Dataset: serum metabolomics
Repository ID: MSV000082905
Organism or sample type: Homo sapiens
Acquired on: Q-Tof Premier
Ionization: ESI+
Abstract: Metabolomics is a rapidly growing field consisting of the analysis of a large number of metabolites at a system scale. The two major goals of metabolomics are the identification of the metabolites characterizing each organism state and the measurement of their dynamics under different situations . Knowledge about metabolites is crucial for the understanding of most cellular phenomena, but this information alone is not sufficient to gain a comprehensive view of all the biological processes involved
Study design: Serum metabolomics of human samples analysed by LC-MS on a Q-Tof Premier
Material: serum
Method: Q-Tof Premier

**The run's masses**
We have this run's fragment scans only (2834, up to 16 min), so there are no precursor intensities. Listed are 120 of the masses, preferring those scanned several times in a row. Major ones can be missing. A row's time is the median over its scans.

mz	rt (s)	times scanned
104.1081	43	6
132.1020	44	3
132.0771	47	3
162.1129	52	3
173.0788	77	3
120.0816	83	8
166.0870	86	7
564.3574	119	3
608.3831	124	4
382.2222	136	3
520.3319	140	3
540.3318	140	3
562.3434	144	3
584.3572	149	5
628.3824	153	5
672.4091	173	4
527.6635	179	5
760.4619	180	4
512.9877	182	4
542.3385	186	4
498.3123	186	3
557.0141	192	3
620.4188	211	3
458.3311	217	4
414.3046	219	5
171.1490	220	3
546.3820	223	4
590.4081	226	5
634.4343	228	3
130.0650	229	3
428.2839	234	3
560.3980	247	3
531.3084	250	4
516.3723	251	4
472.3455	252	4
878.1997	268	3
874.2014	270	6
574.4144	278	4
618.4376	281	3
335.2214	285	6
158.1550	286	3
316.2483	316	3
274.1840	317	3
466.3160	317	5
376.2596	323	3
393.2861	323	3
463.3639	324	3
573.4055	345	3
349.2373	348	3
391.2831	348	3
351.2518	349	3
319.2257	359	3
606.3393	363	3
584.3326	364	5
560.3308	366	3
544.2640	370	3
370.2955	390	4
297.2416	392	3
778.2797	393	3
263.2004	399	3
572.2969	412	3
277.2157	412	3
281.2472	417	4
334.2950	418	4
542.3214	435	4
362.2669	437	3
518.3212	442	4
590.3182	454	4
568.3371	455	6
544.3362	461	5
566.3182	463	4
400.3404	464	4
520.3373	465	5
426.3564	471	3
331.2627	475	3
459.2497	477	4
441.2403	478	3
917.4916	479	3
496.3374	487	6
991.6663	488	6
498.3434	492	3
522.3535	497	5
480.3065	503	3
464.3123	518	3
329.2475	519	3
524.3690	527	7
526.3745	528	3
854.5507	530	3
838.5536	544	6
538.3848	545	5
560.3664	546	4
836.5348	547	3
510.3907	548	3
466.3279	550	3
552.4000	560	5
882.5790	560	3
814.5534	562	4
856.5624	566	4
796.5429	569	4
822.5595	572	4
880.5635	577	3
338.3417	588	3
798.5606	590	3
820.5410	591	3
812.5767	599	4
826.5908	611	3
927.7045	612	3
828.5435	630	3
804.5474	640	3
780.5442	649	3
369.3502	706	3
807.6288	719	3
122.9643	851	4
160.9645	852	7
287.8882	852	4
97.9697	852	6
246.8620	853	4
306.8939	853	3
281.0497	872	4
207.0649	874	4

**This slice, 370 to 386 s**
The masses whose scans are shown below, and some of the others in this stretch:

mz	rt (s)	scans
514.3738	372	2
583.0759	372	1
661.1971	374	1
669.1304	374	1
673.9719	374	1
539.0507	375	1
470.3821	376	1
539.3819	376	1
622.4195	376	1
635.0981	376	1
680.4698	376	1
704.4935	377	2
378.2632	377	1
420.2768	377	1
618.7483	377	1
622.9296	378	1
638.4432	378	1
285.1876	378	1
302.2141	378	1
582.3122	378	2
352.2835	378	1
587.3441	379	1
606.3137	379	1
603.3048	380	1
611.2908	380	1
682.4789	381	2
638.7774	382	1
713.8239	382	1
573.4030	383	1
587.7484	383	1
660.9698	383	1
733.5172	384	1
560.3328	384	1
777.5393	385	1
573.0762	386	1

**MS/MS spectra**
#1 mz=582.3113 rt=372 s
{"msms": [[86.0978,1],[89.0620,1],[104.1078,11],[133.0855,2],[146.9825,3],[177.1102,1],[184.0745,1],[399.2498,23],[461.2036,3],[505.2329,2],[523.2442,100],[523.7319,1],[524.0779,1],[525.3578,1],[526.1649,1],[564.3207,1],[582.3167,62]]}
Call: Probably PC 20:3, C28H50NO8P, as [M+Na]+.
Assigned peaks:
  104.1078: C5H14NO+
  523.2442: C25H41NaO8P+ (C3H9N lost)
  582.3167: precursor

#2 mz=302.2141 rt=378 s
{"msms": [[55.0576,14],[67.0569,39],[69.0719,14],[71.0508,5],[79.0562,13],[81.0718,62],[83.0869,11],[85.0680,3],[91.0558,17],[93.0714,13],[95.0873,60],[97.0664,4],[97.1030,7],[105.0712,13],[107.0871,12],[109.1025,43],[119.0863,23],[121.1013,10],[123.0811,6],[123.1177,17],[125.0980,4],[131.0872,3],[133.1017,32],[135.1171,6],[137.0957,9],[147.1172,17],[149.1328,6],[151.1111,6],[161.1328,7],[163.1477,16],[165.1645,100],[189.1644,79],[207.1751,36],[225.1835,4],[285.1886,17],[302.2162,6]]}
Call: Best ion formula, uncertain: C16H32NO2S+. A better scan would help confirm this.
Assigned peaks:
  71.0508: C4H7O+
  83.0869: C6H11+
  91.0558: C7H7+
  93.0714: C7H9+
  95.0873: C7H11+
  97.1030: C7H13+
  105.0712: C8H9+
  107.0871: C8H11+
  109.1025: C8H13+
  119.0863: C9H11+
  121.1013: C9H13+
  123.0811: C8H11O+
  123.1177: C9H15+
  133.1017: C10H13+
  135.1171: C10H15+
  137.0957: C9H13O+
  147.1172: C11H15+
  149.1328: C11H17+
  151.1111: C10H15O+
  161.1328: C12H17+
  163.1477: C12H19+
  165.1645: C12H21+
  189.1644: C14H21+
  207.1751: C14H23O+
  285.1886: C16H29O2S+ (NH3 lost)
  302.2162: precursor

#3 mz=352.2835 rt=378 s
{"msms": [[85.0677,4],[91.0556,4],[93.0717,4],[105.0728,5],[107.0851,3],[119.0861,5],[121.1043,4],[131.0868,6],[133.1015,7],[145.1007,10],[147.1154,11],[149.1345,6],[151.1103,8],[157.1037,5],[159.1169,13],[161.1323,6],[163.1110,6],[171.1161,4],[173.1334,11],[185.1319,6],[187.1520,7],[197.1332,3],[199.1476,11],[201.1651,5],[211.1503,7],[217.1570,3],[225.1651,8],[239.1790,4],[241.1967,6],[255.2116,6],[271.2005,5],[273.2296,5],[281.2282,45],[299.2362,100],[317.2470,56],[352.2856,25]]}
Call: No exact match. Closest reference: cholestan-6-oxo-3,5-diol (LMST01010126), CC(C)CCCC(C)C1CCC2C3CC(=O)C4(O)CC(O)CCC4(C)C3CCC12C ([M+NH4]+ 436.3785), shifted by -84.0939 (-C6H12). That gives C21H34O3 ([M+NH4]+). The formula is firmer than the structure.
Assigned peaks:
  119.0861: C9H11+
  131.0868: C10H11+
  145.1007: C11H13+
  159.1169: C12H15+
  161.1323: C12H17+
  185.1319: C14H17+
  239.1790: C18H23+
  241.1967: C18H25+
  255.2116: C19H27+
  281.2282: C21H29+
  299.2362: C21H31O+ (2 H2O + NH3 lost)
  317.2470: C21H33O2+ (H2O + NH3 lost)
  352.2856: precursor

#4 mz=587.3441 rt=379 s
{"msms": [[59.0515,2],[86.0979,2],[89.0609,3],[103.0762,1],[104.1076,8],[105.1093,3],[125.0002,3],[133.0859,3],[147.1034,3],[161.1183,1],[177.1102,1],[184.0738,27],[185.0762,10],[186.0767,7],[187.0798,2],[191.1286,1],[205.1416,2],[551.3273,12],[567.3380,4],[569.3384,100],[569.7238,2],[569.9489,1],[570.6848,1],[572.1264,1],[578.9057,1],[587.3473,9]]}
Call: Precursor loses H2O to 569.3384, 2 H2O to 551.3273. By mass alone: 104.1076 C5H14NO+.

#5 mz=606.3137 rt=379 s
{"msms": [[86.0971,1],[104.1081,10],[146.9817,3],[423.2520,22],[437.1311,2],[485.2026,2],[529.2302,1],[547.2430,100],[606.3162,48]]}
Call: Likely formula C30H50NO8P ([M+Na]+, ion C30H50NNaO8P+). Class: Glycerophospholipids.
Assigned peaks:
  104.1081: C5H14NO+
  547.2430: C27H41NaO8P+ (C3H9N lost)
  606.3162: precursor

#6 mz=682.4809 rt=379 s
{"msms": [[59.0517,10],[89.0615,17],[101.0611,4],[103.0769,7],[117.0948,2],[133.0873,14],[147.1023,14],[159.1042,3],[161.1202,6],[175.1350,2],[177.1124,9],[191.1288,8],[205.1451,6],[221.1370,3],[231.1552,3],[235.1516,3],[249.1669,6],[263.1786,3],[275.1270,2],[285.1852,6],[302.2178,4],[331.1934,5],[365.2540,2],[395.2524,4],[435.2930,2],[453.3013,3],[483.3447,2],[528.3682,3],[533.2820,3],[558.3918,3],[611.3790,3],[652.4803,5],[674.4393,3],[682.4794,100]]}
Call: By mass alone: 103.0769 C5H11O2+, 101.0611 C5H9O2+, 89.0615 C4H9O2+.

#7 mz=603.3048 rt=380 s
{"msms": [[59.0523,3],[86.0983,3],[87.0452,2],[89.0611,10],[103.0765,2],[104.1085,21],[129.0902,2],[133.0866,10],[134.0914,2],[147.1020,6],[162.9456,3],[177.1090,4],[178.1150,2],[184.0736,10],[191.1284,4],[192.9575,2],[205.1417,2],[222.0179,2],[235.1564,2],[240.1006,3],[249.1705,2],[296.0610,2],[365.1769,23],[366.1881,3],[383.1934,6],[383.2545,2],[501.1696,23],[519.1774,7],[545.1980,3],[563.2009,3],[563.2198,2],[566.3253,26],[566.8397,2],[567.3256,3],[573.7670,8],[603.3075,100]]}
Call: By mass alone: 104.1085 C5H14NO+, 89.0611 C4H9O2+, 87.0452 C4H7O2+.

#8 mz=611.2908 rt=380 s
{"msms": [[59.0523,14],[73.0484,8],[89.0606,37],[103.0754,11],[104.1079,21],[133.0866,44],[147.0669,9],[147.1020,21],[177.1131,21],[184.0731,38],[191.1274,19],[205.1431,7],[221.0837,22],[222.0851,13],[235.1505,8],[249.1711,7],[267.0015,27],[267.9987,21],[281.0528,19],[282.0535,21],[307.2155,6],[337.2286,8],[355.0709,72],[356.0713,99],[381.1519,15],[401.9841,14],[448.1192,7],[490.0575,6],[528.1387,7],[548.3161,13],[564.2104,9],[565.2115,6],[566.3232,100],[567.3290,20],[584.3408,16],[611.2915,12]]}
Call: By mass alone: 104.1079 C5H14NO+, 89.0606 C4H9O2+.

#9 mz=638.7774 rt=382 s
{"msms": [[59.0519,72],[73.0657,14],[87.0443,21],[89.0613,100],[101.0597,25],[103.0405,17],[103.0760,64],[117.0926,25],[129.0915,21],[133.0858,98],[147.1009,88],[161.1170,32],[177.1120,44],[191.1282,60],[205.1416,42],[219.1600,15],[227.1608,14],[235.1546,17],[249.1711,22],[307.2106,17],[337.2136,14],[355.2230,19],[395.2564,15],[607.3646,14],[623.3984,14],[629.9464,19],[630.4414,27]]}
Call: By mass alone: 117.0926 C6H13O2+, 89.0613 C4H9O2+, 87.0443 C4H7O2+.

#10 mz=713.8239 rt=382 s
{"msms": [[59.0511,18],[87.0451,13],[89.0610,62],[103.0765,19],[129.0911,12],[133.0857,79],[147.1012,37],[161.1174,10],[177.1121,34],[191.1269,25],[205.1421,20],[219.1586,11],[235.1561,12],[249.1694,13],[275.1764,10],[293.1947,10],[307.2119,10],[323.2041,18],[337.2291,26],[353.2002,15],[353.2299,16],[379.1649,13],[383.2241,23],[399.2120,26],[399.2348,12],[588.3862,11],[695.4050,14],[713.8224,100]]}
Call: By mass alone: 89.0610 C4H9O2+, 87.0451 C4H7O2+.

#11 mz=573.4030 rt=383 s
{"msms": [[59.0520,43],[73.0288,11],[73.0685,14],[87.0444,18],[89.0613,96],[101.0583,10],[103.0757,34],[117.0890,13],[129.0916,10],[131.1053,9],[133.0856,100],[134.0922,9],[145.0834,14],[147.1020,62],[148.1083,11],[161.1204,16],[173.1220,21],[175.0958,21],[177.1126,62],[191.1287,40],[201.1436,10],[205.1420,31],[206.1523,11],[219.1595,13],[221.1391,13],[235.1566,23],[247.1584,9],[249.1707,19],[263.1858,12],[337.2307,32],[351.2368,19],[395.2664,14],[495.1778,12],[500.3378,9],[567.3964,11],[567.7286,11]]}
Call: By mass alone: 89.0613 C4H9O2+, 87.0444 C4H7O2+, 73.0288 C3H5O2+.

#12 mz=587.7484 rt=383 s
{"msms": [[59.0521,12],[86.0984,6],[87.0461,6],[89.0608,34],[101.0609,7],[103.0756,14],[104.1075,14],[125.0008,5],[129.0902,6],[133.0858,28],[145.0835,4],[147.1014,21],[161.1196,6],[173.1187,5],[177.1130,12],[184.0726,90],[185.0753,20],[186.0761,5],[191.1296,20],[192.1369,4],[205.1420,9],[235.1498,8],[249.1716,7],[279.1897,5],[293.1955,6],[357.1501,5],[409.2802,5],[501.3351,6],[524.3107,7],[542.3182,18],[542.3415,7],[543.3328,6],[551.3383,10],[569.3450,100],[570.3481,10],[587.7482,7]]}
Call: By mass alone: 104.1075 C5H14NO+, 101.0609 C5H9O2+, 89.0608 C4H9O2+.

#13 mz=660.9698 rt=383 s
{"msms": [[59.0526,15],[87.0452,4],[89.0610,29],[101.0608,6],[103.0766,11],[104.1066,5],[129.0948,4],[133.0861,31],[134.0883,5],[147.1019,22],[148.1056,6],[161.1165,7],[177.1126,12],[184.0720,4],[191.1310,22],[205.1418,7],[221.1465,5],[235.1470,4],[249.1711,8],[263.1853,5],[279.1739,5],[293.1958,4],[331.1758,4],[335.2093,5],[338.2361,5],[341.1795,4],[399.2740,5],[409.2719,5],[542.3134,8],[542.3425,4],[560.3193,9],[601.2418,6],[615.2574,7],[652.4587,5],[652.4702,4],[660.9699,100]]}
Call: By mass alone: 104.1066 C5H14NO+, 89.0610 C4H9O2+, 87.0452 C4H7O2+.

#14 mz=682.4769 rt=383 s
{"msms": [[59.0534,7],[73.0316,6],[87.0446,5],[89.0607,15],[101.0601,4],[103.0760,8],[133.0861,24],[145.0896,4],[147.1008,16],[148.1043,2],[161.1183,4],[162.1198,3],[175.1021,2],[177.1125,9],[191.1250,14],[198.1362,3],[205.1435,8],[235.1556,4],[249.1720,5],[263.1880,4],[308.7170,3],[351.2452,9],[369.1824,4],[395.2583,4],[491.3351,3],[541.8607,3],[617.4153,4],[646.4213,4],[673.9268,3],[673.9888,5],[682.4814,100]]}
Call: By mass alone: 89.0607 C4H9O2+, 87.0446 C4H7O2+.

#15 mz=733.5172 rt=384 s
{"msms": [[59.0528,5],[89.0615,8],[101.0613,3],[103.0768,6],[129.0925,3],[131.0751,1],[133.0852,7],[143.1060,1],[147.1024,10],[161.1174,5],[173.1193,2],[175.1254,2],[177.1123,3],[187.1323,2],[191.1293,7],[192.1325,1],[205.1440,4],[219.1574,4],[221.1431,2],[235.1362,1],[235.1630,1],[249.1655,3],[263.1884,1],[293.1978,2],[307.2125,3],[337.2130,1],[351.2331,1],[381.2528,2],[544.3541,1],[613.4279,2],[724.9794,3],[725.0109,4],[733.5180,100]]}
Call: By mass alone: 129.0925 C7H13O2+, 103.0768 C5H11O2+, 101.0613 C5H9O2+, 89.0615 C4H9O2+.

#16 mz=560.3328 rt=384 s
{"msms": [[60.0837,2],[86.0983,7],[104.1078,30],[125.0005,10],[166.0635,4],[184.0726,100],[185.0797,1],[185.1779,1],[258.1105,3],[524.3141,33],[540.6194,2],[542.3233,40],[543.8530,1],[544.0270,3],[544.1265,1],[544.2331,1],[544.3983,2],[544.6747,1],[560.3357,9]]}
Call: Best ion formula, uncertain: C28H51NO8P+. Another ion of the same compound would help confirm this.
Assigned peaks:
  104.1078: C5H14NO+
  125.0005: C2H6O4P+
  524.3141: C28H47NO6P+ (2 H2O lost)
  542.3233: C28H49NO7P+ (H2O lost)
  560.3357: precursor

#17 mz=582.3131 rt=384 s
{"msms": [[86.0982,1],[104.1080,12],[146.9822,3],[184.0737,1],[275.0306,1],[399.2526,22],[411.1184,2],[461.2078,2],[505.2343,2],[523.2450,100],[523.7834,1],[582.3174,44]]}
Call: Probably PC 20:3, C28H50NO8P, as [M+Na]+.
Assigned peaks:
  104.1080: C5H14NO+
  523.2450: C25H41NaO8P+ (C3H9N lost)
  582.3174: precursor

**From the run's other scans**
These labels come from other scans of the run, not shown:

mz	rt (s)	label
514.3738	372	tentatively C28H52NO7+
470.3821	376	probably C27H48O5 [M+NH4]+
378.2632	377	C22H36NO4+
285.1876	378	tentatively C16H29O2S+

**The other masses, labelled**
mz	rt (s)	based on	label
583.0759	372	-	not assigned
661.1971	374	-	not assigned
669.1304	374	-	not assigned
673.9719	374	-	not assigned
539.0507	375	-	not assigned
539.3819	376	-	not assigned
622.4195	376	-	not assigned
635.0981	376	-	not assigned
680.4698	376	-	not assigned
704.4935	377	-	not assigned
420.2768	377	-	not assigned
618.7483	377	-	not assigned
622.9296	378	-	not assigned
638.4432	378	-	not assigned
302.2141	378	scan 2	tentatively C16H32NO2S+
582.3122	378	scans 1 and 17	likely PC 20:3, C28H50NO8P [M+Na]+
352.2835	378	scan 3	probably C21H34O3 [M+NH4]+
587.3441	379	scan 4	not assigned
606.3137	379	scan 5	probably C30H50NO8P [M+Na]+
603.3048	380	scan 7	not assigned
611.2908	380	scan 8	not assigned
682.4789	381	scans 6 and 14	not assigned
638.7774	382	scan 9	not assigned
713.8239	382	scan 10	not assigned
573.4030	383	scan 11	not assigned
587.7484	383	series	likely an ethoxylated polymer, one of a series 44.026 Da apart in neutral mass
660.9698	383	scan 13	not assigned
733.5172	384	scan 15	not assigned
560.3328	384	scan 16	tentatively C28H51NO8P+
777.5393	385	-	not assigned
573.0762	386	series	likely an ethoxylated polymer, one of a series 44.026 Da apart in neutral mass